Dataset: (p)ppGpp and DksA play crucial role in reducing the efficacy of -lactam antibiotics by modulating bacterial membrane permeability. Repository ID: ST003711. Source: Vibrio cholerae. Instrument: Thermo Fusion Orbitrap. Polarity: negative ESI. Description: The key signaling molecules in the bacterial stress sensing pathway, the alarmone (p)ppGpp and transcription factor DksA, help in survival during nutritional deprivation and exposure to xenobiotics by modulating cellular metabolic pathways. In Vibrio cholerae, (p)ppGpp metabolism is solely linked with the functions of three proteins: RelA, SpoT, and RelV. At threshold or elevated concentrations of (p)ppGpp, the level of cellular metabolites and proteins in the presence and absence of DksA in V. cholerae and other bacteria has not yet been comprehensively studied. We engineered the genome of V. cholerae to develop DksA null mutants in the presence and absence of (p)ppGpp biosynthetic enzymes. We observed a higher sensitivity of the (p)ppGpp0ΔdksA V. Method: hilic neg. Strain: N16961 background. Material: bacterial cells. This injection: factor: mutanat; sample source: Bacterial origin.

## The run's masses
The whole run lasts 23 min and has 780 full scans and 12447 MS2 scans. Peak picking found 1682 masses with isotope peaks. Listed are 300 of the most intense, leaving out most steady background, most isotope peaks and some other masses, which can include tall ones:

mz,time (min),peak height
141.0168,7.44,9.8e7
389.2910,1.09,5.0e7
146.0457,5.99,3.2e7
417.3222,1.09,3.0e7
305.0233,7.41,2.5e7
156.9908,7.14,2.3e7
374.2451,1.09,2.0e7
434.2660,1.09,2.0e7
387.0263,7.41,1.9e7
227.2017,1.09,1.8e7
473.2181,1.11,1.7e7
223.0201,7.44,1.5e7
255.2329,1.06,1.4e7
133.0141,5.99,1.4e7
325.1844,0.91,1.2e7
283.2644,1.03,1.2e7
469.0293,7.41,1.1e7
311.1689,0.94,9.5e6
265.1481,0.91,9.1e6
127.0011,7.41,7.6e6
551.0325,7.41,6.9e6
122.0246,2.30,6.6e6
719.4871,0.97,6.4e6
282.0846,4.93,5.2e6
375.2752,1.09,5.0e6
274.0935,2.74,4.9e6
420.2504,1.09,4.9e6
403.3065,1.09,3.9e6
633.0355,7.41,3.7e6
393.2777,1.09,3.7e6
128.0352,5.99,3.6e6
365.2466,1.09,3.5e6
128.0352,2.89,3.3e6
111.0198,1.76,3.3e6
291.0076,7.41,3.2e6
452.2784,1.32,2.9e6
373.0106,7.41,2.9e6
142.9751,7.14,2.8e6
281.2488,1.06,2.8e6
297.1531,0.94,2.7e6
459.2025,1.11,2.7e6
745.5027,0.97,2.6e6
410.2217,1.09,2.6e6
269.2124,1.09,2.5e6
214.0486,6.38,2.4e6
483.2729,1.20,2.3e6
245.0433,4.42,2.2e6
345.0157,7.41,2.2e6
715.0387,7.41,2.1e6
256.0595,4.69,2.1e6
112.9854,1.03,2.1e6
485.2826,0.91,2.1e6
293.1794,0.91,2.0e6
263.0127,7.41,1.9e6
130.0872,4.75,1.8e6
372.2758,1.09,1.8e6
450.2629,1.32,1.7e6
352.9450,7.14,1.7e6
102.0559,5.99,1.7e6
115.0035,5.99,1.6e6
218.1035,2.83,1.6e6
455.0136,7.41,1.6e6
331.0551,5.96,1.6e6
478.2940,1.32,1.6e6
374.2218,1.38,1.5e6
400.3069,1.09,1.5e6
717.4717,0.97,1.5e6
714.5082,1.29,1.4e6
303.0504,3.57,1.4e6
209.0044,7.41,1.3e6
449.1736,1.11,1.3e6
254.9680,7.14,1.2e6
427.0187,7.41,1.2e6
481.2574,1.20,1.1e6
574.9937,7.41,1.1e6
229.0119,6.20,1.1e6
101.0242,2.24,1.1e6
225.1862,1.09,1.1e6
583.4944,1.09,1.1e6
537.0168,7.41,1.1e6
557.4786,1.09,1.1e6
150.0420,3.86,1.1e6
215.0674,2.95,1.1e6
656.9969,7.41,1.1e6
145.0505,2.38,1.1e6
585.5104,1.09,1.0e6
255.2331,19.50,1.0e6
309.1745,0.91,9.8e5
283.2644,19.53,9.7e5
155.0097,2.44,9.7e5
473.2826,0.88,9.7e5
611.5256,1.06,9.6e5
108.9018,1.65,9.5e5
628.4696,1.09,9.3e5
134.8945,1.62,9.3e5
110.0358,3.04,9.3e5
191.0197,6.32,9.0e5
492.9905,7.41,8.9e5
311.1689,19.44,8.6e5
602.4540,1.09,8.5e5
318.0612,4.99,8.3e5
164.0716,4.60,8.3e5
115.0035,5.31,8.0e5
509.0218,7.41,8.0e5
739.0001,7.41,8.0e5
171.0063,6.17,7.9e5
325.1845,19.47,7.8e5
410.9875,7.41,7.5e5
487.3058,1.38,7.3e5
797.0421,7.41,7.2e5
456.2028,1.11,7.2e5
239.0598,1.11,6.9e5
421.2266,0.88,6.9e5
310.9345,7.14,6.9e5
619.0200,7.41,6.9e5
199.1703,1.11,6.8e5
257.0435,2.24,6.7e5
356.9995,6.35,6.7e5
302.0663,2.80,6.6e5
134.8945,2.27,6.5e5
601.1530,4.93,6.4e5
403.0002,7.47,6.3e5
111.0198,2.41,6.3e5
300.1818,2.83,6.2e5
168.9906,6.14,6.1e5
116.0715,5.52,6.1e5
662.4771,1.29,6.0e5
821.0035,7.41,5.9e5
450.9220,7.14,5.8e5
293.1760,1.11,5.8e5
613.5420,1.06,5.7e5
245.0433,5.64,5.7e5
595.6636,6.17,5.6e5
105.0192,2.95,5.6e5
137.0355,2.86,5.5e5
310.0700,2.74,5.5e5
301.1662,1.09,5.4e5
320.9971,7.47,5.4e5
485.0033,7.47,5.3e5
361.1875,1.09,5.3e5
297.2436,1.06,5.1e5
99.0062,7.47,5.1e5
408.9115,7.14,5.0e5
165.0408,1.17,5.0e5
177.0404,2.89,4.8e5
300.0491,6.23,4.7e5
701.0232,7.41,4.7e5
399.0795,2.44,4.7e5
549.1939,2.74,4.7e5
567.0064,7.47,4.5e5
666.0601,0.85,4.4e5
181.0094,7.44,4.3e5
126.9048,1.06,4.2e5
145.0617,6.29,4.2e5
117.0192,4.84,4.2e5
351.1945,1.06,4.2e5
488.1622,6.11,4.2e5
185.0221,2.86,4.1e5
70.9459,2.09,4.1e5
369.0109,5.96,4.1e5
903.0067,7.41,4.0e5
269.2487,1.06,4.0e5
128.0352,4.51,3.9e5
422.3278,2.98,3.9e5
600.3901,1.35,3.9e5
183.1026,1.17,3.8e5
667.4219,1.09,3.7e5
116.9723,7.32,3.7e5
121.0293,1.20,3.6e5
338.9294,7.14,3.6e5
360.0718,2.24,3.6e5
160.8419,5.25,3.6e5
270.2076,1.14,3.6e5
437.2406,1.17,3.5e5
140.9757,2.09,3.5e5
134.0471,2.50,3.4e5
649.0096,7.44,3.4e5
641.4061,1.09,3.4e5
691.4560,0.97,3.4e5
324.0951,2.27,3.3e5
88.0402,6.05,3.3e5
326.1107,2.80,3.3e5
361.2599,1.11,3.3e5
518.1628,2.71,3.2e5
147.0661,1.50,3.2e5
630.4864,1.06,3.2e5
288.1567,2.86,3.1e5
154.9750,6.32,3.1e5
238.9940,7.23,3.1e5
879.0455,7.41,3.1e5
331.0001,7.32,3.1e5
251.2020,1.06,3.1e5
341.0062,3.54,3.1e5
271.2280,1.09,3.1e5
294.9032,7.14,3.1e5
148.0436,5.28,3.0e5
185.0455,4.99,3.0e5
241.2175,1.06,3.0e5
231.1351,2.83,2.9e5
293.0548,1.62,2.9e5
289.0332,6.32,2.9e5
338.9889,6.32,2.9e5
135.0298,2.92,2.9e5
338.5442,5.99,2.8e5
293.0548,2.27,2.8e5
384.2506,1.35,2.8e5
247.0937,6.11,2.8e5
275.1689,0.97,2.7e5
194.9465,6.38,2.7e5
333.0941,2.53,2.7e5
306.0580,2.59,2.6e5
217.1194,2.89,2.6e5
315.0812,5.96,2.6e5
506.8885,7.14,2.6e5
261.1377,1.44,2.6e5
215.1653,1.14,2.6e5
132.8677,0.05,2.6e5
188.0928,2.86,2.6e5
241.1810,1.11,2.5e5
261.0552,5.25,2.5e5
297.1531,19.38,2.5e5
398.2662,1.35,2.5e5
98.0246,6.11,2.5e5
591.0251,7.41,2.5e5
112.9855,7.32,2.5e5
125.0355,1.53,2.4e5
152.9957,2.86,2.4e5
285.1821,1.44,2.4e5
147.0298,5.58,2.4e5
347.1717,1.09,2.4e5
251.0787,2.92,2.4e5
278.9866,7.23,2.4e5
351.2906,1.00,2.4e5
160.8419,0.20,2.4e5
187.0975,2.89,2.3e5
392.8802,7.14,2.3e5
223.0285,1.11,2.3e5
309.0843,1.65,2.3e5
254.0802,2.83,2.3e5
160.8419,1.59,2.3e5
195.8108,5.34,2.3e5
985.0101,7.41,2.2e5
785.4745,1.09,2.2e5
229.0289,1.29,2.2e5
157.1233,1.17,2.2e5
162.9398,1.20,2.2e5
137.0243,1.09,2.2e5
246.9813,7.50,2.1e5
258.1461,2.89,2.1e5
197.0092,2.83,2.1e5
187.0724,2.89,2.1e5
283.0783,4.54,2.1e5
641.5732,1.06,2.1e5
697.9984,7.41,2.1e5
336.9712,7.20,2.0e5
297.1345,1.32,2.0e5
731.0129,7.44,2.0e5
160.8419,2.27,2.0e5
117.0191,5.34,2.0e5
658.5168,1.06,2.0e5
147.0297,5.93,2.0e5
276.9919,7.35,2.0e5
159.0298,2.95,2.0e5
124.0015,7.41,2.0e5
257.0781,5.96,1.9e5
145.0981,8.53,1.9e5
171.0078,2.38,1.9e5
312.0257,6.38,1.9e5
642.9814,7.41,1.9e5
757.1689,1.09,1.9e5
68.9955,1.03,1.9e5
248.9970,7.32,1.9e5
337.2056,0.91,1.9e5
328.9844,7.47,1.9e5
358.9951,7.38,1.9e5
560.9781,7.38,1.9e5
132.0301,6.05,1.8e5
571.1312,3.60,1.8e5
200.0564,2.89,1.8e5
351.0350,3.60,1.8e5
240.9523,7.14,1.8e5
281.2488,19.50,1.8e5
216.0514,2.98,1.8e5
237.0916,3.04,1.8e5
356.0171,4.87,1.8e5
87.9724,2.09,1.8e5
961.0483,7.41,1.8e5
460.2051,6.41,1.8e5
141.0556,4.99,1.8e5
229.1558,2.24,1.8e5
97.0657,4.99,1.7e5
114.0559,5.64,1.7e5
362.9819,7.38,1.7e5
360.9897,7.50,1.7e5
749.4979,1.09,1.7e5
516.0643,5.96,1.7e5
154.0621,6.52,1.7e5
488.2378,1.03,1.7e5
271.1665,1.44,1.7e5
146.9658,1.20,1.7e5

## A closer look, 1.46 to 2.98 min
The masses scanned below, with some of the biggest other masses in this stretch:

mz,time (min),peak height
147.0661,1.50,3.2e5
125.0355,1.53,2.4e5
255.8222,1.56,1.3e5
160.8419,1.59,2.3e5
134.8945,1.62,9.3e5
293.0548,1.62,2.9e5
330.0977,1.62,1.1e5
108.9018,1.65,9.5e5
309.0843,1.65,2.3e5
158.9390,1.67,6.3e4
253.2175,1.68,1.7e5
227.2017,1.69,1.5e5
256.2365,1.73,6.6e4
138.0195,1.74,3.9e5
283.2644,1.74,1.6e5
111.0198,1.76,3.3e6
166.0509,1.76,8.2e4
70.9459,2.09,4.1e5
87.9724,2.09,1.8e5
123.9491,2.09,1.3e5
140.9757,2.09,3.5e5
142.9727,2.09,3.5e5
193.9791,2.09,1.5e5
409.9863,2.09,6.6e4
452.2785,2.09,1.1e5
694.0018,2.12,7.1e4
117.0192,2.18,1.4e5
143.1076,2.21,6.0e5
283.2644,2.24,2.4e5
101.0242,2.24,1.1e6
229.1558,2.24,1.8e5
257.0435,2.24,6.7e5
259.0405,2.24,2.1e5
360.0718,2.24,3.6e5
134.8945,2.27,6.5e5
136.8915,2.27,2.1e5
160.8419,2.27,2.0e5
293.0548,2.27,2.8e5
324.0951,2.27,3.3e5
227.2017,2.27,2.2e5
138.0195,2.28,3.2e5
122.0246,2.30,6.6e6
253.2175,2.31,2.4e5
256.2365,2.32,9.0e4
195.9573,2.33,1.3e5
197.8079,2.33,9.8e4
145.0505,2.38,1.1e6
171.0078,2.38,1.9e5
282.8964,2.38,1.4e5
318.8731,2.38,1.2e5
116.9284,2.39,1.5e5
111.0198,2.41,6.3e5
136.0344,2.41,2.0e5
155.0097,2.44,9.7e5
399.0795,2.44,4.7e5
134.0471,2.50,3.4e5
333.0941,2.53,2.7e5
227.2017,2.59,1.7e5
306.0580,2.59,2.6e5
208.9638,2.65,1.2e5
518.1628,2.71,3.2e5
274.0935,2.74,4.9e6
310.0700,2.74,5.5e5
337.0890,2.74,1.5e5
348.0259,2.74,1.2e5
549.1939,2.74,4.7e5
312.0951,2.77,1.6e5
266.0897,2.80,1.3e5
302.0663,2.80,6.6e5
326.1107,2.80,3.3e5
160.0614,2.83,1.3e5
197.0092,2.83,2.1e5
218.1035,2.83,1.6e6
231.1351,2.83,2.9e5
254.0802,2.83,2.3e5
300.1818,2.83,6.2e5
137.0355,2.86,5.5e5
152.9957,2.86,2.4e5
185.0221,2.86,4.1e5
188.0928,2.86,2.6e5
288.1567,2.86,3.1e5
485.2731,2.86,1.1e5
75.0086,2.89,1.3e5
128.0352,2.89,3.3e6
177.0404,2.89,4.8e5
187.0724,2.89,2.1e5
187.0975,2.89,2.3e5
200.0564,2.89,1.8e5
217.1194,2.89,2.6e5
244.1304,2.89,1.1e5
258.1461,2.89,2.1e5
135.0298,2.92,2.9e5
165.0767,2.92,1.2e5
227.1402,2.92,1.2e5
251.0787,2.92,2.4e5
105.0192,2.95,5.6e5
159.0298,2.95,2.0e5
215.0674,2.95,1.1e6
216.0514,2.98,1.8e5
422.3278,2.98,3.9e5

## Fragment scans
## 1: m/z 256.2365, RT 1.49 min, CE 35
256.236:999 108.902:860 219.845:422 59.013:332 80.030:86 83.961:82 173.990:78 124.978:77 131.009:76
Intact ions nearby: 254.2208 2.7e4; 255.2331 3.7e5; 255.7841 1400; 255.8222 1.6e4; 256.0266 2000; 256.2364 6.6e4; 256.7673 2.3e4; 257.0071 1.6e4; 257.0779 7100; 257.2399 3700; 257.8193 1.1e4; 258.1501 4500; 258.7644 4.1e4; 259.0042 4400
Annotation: Composition C16H31O2-; not identified further. The selected precursor is its M+1 isotope peak.

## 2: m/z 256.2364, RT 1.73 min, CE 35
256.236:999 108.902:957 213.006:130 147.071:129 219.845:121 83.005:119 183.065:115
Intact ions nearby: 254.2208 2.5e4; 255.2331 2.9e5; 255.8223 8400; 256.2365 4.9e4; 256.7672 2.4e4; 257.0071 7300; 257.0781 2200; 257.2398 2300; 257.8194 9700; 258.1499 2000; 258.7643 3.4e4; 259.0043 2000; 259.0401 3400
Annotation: Tentative composition C16H31O2-. The selected precursor is its M+1 isotope peak.

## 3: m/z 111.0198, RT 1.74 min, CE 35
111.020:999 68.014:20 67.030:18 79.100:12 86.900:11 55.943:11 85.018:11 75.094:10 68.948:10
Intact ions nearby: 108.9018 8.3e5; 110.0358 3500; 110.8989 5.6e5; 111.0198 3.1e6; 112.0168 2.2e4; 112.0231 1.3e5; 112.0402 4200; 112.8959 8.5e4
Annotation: Tentative composition C4H3N2O2-.

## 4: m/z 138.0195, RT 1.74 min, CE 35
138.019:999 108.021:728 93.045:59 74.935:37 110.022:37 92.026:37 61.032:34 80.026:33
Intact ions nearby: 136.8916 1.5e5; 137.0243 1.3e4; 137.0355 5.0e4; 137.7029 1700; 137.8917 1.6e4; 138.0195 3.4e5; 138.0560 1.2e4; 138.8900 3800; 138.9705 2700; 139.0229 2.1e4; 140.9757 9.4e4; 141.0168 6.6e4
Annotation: Ion C6H4NO3-, likely [M-H]- of C6H5NO3; structure open.

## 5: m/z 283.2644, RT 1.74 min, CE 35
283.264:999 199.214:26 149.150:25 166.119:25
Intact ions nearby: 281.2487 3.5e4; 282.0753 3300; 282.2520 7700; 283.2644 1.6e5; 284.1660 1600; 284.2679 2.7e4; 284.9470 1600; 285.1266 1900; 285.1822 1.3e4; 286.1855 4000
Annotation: Tentative composition C18H35O2-.

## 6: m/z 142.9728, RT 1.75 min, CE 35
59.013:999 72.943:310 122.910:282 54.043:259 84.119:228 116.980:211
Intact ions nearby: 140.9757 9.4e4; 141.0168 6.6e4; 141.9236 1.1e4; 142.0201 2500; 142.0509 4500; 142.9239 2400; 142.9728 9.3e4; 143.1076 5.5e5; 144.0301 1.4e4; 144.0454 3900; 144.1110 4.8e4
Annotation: Likely inorganic or metal-containing ion. A better scan would help confirm this. The spectrum may be mixed.

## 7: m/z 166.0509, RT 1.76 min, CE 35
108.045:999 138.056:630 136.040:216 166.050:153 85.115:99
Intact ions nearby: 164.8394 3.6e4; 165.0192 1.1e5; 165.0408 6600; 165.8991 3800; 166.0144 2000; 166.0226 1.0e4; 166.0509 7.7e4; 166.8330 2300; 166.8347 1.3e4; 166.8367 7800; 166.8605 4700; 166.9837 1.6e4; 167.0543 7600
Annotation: Tentatively Pyridoxal, Cc1ncc(CO)c(C=O)c1O (C8H9NO3, [M-H]-).
Peaks: 166.050: C8H8NO3- (precursor) | 138.056: C7H8NO2- loss of CO | 136.040: C7H6NO2- loss of CH2O | 108.045: C6H6NO- loss of C2H2O2
Possible structures for C8H9NO3 [M-H]- (probability): Pyridoxal, Cc1ncc(CO)c(C=O)c1O 68% | 6-methyl-1,3-dihydrofuro[3,4-c]pyridine-3,7-diol, Cc1ncc2c(c1O)COC2O 7% | 3-hydroxy-5-(hydroxymethyl)-4-methylpyridine-2-carbaldehyde, Cc1c(CO)cnc(C=O)c1O 4% | other 21%

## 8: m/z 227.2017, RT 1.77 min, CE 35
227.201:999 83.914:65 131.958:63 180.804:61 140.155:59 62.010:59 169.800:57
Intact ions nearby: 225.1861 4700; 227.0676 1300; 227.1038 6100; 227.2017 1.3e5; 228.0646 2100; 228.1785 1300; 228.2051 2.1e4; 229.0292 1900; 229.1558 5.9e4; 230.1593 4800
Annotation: Tentative composition C14H27O2-.

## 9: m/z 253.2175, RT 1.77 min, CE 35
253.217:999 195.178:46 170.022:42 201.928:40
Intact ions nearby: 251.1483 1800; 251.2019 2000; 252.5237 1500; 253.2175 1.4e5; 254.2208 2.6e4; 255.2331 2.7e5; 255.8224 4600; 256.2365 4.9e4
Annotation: Tentative composition C16H29O2-.

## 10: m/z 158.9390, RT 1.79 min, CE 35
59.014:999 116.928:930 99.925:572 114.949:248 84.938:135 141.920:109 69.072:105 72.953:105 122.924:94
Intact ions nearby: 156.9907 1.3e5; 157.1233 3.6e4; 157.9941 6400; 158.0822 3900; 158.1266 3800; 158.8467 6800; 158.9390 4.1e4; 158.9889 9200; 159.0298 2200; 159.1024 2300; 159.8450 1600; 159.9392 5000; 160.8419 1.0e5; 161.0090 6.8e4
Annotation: Likely inorganic or metal-containing ion.

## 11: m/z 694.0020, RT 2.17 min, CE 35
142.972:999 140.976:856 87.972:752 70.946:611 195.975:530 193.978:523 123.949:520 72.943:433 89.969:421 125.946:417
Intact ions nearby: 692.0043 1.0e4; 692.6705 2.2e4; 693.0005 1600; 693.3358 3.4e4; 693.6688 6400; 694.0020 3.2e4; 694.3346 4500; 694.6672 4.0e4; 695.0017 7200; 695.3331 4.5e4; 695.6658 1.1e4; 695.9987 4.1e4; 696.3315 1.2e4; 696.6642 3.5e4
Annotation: Likely inorganic or metal-containing ion. The spectrum may be mixed.

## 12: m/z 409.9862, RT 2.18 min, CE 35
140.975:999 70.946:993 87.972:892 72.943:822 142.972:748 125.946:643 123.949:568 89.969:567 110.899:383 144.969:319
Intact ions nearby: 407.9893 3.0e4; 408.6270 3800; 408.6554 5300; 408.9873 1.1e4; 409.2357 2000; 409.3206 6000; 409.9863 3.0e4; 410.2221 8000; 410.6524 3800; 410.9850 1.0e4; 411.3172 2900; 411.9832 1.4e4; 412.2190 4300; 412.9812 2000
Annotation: Likely inorganic or metal-containing ion.

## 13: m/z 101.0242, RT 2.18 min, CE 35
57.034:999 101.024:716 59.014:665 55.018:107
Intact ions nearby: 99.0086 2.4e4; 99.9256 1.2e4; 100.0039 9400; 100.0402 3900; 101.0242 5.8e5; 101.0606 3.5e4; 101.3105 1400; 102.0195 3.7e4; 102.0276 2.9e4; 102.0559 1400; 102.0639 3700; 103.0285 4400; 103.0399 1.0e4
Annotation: Tentative composition C4H5O3-.
Peaks: 101.024: C4H5O3- (precursor) | 59.014: C2H3O2- loss of C2H2O | 57.034: C3H5O- loss of CO2 | 55.018: C3H3O- loss of CH2O2

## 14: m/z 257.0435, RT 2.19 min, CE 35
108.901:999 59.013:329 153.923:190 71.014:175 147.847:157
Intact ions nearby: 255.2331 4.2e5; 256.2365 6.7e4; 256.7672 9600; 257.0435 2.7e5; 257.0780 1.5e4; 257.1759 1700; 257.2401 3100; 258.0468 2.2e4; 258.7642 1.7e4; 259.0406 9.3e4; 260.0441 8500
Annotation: Likely inorganic or metal-containing ion. A better scan would help confirm this.

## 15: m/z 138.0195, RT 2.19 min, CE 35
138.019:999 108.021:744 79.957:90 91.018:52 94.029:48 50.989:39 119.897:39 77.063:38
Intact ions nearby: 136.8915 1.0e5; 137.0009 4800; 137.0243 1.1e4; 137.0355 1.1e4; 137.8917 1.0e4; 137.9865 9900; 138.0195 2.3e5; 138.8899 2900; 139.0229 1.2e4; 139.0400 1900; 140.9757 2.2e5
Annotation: Ion C6H4NO3-, likely [M-H]- of C6H5NO3; structure open.

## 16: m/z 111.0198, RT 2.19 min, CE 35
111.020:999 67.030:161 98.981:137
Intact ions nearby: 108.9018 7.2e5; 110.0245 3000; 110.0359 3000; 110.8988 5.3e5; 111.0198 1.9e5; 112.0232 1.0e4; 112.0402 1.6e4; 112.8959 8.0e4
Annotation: Ion C4H3N2O2-, likely [M-H]- of C4H4N2O2; structure open. A better scan would help confirm this. The spectrum may be mixed.
Peaks: 111.020: C4H3N2O2- (precursor) | 67.030: C3H3N2- loss of CO2
Possible structures for C4H4N2O2 [M-H]- (probability): Uracil, O=c1cc[nH]c(=O)[nH]1 23% | Cellocidin, NC(=O)C#CC(N)=O 6% | other 71%

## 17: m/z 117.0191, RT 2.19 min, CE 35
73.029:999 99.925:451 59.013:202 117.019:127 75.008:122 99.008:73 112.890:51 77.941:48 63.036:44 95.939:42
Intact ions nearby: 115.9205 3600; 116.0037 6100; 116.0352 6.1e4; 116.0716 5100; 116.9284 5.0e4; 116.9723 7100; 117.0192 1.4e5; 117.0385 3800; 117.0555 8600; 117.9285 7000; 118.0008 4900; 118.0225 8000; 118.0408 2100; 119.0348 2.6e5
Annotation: Tentatively Succinic acid, O=C(O)CCC(=O)O (C4H6O4, [M-H]-).
Peaks: 117.019: C4H5O4- (precursor) | 99.008: C4H3O3- loss of H2O | 75.008: C2H3O3- loss of C2H2O | 73.029: C3H5O2- loss of CO2 | 59.013: C2H3O2- loss of C2H2O2
Possible structures for C4H6O4 [M-H]- (probability): Succinic acid, O=C(O)CCC(=O)O 63% | other 37%

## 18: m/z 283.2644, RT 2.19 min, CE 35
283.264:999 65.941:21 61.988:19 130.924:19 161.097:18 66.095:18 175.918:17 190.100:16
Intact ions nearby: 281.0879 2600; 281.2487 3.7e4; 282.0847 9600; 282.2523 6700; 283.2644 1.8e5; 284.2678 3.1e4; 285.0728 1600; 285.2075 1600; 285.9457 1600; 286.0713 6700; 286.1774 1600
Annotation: Tentative composition C18H35O2-.

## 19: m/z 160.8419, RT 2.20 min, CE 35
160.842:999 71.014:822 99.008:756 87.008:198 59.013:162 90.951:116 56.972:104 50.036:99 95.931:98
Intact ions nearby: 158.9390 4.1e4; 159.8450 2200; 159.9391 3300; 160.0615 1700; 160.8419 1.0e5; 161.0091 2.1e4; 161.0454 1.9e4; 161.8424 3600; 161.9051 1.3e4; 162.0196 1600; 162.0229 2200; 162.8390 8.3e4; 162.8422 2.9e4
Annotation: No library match. Formula: undetermined.

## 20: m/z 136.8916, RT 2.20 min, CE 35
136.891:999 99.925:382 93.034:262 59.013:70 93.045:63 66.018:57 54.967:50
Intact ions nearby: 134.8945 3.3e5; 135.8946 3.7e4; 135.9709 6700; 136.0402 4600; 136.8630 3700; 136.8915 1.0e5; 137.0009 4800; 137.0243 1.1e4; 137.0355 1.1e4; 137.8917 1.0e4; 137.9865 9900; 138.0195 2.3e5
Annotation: Likely inorganic or metal-containing ion. A better scan would help confirm this.

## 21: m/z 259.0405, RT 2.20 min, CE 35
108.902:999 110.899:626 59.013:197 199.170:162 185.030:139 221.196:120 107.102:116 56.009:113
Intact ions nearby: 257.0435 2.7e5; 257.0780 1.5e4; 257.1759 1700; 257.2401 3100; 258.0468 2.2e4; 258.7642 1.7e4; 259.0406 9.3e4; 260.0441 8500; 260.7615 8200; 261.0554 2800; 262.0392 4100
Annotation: Likely inorganic or metal-containing ion.

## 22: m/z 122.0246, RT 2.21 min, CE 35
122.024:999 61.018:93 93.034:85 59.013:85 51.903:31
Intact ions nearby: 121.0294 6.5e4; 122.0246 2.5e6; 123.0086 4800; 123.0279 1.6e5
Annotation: Composition C6H4NO2-; not identified further. A better scan would help confirm this.

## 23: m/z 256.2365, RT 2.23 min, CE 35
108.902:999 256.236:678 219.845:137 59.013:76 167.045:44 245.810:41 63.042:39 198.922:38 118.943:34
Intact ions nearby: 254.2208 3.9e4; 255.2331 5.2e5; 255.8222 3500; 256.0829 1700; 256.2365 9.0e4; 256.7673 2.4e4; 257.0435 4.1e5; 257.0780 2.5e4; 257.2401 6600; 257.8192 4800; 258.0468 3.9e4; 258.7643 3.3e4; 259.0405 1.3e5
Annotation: Composition C16H31O2-; not identified further. The selected precursor is its M+1 isotope peak.

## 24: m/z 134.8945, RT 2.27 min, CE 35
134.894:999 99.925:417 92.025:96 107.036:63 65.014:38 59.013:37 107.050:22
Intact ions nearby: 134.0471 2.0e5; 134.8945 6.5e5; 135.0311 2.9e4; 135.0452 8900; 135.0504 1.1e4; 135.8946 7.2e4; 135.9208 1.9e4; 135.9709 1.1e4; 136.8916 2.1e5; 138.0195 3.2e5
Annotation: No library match. Formula: undetermined.

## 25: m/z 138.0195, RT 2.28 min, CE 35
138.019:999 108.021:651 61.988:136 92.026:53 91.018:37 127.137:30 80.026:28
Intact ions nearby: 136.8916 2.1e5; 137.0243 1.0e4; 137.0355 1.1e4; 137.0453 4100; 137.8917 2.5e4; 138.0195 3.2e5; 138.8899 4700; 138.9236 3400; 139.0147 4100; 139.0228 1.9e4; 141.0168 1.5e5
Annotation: Composition C6H4NO3-; not identified further.

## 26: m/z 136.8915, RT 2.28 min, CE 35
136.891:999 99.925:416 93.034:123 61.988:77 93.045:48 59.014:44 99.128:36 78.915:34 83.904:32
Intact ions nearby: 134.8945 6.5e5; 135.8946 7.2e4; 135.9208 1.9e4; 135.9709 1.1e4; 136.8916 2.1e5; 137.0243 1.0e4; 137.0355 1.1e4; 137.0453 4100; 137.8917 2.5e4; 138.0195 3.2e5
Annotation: Likely inorganic or metal-containing ion. A better scan would help confirm this.

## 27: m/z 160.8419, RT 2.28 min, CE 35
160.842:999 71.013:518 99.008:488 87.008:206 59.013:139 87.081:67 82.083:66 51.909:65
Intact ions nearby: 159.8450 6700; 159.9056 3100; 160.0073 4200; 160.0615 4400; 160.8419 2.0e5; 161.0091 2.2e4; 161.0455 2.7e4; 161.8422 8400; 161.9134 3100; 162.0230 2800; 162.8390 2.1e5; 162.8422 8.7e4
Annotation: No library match. Formula: undetermined.

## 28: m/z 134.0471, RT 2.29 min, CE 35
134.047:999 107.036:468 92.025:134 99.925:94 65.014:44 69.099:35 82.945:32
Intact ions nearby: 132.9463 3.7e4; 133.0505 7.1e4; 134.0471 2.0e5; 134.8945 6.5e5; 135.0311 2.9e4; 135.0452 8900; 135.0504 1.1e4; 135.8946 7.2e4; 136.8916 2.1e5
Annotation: [M-H]- of C5H5N5, probably Adenine, Nc1nc[nH]c2ncnc1-2.
Peaks: 134.047: C5H4N5- (precursor) | 107.036: C4H3N4- loss of HCN | 92.025: C4H2N3- loss of CH2N2 | 65.014: C3HN2- loss of C2H3N3
Possible structures for C5H5N5 [M-H]- (probability): Adenine, Nc1nc[nH]c2ncnc1-2 75% | other 25%

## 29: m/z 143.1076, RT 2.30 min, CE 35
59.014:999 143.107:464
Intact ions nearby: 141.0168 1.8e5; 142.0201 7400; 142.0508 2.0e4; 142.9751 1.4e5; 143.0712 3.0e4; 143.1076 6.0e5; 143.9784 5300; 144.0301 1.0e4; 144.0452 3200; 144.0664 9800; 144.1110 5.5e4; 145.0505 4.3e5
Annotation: Ion C8H15O2-, likely [M-H]- of C8H16O2; structure open.
Peaks: 143.107: C8H15O2- (precursor) | 59.014: C2H3O2- loss of C6H12
Possible structures for C8H16O2 [M-H]- (probability): Hexyl acetate, CCCCCCOC(C)=O 25% | other 75%

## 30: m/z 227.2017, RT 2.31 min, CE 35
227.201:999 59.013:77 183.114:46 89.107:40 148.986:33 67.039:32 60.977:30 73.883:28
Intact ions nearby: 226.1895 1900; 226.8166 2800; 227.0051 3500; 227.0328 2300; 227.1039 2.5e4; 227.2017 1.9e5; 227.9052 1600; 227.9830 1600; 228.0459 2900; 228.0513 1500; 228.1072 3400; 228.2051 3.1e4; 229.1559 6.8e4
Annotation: Ion C14H27O2-, likely [M-H]- of C14H28O2; structure open.

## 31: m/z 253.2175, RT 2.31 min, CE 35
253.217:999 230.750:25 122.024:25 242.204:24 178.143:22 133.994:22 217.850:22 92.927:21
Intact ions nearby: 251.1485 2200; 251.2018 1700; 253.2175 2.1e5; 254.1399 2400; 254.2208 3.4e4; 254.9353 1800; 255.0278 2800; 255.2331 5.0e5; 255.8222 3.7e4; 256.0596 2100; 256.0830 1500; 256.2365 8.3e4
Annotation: Tentative composition C16H29O2-.

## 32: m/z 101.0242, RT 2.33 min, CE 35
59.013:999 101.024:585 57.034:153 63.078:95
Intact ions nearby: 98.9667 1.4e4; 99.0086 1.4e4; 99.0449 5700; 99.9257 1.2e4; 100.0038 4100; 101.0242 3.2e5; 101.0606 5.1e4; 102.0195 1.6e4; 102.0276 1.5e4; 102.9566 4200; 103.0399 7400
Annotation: Tentative composition C4H5O3-.
Peaks: 101.024: C4H5O3- (precursor) | 59.013: C2H3O2- loss of C2H2O | 57.034: C3H5O- loss of CO2

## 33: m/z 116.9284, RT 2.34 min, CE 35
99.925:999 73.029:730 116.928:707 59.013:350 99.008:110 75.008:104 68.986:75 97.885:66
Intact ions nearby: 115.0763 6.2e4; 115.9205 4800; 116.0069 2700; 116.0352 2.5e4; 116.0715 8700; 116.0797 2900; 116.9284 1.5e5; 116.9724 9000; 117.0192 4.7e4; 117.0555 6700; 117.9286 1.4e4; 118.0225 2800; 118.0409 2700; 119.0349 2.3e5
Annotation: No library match. Formula: undetermined.

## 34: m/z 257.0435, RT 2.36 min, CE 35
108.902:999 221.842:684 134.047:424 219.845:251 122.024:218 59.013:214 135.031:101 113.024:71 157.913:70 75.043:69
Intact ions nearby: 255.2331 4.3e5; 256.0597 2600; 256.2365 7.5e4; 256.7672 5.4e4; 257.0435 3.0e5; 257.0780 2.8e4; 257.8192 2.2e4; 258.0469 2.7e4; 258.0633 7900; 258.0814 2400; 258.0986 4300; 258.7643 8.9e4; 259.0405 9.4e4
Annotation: Likely inorganic or metal-containing ion.

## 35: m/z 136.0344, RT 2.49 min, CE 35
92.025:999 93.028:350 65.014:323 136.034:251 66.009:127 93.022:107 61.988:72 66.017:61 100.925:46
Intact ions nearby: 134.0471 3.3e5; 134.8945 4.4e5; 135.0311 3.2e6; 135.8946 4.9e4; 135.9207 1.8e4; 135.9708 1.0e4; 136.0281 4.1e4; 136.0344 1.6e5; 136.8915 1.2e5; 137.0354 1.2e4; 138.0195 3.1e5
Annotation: Composition C5H3N4O-; not identified further. Class: Imidazopyrimidines. The selected precursor is its M+1 isotope peak.

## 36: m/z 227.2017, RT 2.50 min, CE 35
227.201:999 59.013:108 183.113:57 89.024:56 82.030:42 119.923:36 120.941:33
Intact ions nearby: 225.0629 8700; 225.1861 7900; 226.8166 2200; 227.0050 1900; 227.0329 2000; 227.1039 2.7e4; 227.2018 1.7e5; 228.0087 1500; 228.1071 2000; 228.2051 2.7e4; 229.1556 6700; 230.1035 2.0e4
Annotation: Ion C14H27O2-, likely [M-H]- of C14H28O2; structure open.

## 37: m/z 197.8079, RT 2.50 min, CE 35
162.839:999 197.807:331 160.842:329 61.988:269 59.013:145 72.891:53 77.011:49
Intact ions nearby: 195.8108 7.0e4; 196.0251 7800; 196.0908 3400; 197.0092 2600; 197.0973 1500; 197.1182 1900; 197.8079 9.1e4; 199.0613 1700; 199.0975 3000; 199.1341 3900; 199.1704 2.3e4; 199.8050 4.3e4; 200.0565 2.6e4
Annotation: Likely inorganic or metal-containing ion. A better scan would help confirm this.

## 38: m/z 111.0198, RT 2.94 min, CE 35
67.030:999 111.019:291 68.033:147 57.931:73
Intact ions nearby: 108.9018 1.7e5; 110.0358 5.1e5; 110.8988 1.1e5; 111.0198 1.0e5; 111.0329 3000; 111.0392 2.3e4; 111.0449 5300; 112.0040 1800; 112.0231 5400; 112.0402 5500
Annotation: Tentative composition C4H3N2O2-. The spectrum may be mixed.
Peaks: 111.019: C4H3N2O2- (precursor) | 67.030: C3H3N2- loss of CO2

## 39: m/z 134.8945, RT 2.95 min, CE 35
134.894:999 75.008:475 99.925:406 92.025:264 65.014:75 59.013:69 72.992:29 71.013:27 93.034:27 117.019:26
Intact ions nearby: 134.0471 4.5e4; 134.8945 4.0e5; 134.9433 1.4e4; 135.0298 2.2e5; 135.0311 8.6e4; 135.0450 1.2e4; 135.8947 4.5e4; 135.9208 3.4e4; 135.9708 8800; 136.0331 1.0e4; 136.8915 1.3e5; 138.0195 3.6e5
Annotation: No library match. Formula: undetermined.

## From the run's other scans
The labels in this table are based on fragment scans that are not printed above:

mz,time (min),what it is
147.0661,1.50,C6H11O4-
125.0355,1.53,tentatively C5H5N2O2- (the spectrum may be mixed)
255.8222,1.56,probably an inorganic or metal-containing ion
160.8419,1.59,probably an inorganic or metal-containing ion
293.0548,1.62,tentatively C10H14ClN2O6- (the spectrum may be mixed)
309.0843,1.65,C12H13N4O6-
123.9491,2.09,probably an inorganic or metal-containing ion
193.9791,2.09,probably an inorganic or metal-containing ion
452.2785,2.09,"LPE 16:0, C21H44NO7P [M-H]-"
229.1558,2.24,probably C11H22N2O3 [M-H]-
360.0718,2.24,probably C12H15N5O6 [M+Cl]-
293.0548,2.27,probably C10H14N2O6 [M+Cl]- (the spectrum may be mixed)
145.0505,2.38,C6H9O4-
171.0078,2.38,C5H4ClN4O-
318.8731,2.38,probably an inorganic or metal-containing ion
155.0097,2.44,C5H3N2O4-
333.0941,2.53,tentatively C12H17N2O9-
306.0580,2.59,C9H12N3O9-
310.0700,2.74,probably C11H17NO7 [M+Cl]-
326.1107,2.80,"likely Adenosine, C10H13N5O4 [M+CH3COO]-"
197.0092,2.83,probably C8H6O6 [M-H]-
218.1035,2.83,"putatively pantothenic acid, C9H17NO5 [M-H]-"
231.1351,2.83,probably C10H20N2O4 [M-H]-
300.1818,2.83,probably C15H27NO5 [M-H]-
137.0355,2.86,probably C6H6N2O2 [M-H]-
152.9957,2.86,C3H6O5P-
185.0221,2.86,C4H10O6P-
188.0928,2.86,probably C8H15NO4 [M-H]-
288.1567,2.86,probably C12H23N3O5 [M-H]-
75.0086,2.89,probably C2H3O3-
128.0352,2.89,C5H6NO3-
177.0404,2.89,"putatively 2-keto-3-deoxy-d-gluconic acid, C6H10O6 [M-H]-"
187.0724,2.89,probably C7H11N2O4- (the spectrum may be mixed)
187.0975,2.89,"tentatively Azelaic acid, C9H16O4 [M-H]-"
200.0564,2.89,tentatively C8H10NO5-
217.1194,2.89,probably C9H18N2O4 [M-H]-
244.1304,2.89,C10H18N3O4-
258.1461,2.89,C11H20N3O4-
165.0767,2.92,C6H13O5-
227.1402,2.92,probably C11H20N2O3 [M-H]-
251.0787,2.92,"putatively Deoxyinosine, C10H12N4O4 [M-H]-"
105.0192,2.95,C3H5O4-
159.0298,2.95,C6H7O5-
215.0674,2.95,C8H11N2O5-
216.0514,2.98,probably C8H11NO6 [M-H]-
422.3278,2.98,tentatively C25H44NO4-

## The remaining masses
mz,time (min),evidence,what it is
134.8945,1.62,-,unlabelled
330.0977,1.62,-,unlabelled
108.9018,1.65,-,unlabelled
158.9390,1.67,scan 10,probably an inorganic or metal-containing ion
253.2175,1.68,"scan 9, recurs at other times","tentatively C16H29O2- (perhaps background, or a peak's tail)"
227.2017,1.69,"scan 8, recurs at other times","tentatively C14H27O2- (perhaps background, or a peak's tail)"
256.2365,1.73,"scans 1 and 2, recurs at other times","perhaps an isotope peak of C16H31O2- (perhaps background, or a peak's tail)"
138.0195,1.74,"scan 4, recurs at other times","probably C6H5NO3 [M-H]- (perhaps background, or a peak's tail)"
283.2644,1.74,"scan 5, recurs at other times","tentatively C18H35O2- (perhaps background, or a peak's tail)"
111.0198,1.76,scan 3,tentatively C4H3N2O2-
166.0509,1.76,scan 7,"tentatively Pyridoxal, C8H9NO3 [M-H]-"
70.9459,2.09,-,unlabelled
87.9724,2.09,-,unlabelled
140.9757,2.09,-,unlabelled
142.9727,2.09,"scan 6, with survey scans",probably an isotope peak of 140.9757
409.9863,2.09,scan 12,probably an inorganic or metal-containing ion
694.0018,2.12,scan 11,probably an inorganic or metal-containing ion
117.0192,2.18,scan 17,"tentatively Succinic acid, C4H6O4 [M-H]-"
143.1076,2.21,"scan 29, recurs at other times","probably C8H16O2 [M-H]- (perhaps background, or a peak's tail)"
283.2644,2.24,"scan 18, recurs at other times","tentatively C18H35O2- (perhaps background, or a peak's tail)"
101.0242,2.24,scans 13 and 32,tentatively C4H5O3-
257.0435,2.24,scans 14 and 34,probably an inorganic or metal-containing ion
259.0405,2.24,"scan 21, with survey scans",probably an isotope peak of 257.0435
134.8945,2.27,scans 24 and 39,unlabelled
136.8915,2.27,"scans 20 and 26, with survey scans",probably an isotope peak of 134.8945
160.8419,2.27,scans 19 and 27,unlabelled
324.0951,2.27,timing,probably [M-H]- of the molecule that gives 360.0718 (C12H15N5O6)
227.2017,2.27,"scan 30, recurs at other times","probably C14H28O2 [M-H]- (perhaps background, or a peak's tail)"
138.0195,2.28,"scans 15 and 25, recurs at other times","probably C6H5NO3 [M-H]- (perhaps background, or a peak's tail)"
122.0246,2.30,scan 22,probably C6H4NO2-
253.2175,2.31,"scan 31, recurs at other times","tentatively C16H29O2- (perhaps background, or a peak's tail)"
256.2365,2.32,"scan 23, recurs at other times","perhaps an isotope peak of C16H31O2- (perhaps background, or a peak's tail)"
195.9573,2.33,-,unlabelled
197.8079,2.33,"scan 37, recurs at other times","probably an inorganic or metal-containing ion (perhaps background, or a peak's tail)"
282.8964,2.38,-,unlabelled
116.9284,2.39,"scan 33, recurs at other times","unlabelled (perhaps background, or a peak's tail)"
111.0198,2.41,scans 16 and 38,probably C4H4N2O2 [M-H]- (the spectrum may be mixed)
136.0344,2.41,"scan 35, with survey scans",probably an isotope peak of 135.0311
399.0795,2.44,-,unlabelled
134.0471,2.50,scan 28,"likely Adenine, C5H5N5 [M-H]-"
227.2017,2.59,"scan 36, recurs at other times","probably C14H28O2 [M-H]- (perhaps background, or a peak's tail)"
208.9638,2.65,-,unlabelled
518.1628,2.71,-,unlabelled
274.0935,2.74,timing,probably [M-H]- of the molecule that gives 310.0700 (C11H17NO7)
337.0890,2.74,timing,probably [M+NO3]- of the molecule that gives 310.0700 (C11H17NO7)
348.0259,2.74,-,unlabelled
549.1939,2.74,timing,probably [2M-H]- of the molecule that gives 310.0700 (C11H17NO7)
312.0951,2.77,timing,probably [M+HCOO]- of the molecule that gives 326.1107 (likely Adenosine)
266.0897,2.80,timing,probably [M-H]- of the molecule that gives 326.1107 (likely Adenosine)
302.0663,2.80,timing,probably [M+Cl]- of the molecule that gives 326.1107 (likely Adenosine)
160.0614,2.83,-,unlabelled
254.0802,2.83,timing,probably [M+Cl]- of the molecule that gives 218.1035 (putatively pantothenic acid)
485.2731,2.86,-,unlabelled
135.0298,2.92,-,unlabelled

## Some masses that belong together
- At 2.24 min, 2 masses probably come from one molecule, C12H15N5O6: 360.0718 [M+Cl]- and 324.0951 [M-H]-.
- At 2.74 min, 4 masses probably come from one molecule, C11H17NO7: 310.0700 [M+Cl]-, 274.0935 [M-H]-, 337.0890 [M+NO3]- and 549.1939 [2M-H]-.
- At 2.80 min, 4 masses probably come from one molecule, likely Adenosine (C10H13N5O4): 326.1107 [M+CH3COO]-, 266.0897 [M-H]-, 312.0951 [M+HCOO]- and 302.0663 [M+Cl]-.
- At 2.83 min, 2 masses probably come from one molecule, putatively pantothenic acid (C9H17NO5): 218.1035 [M-H]- and 254.0802 [M+Cl]-.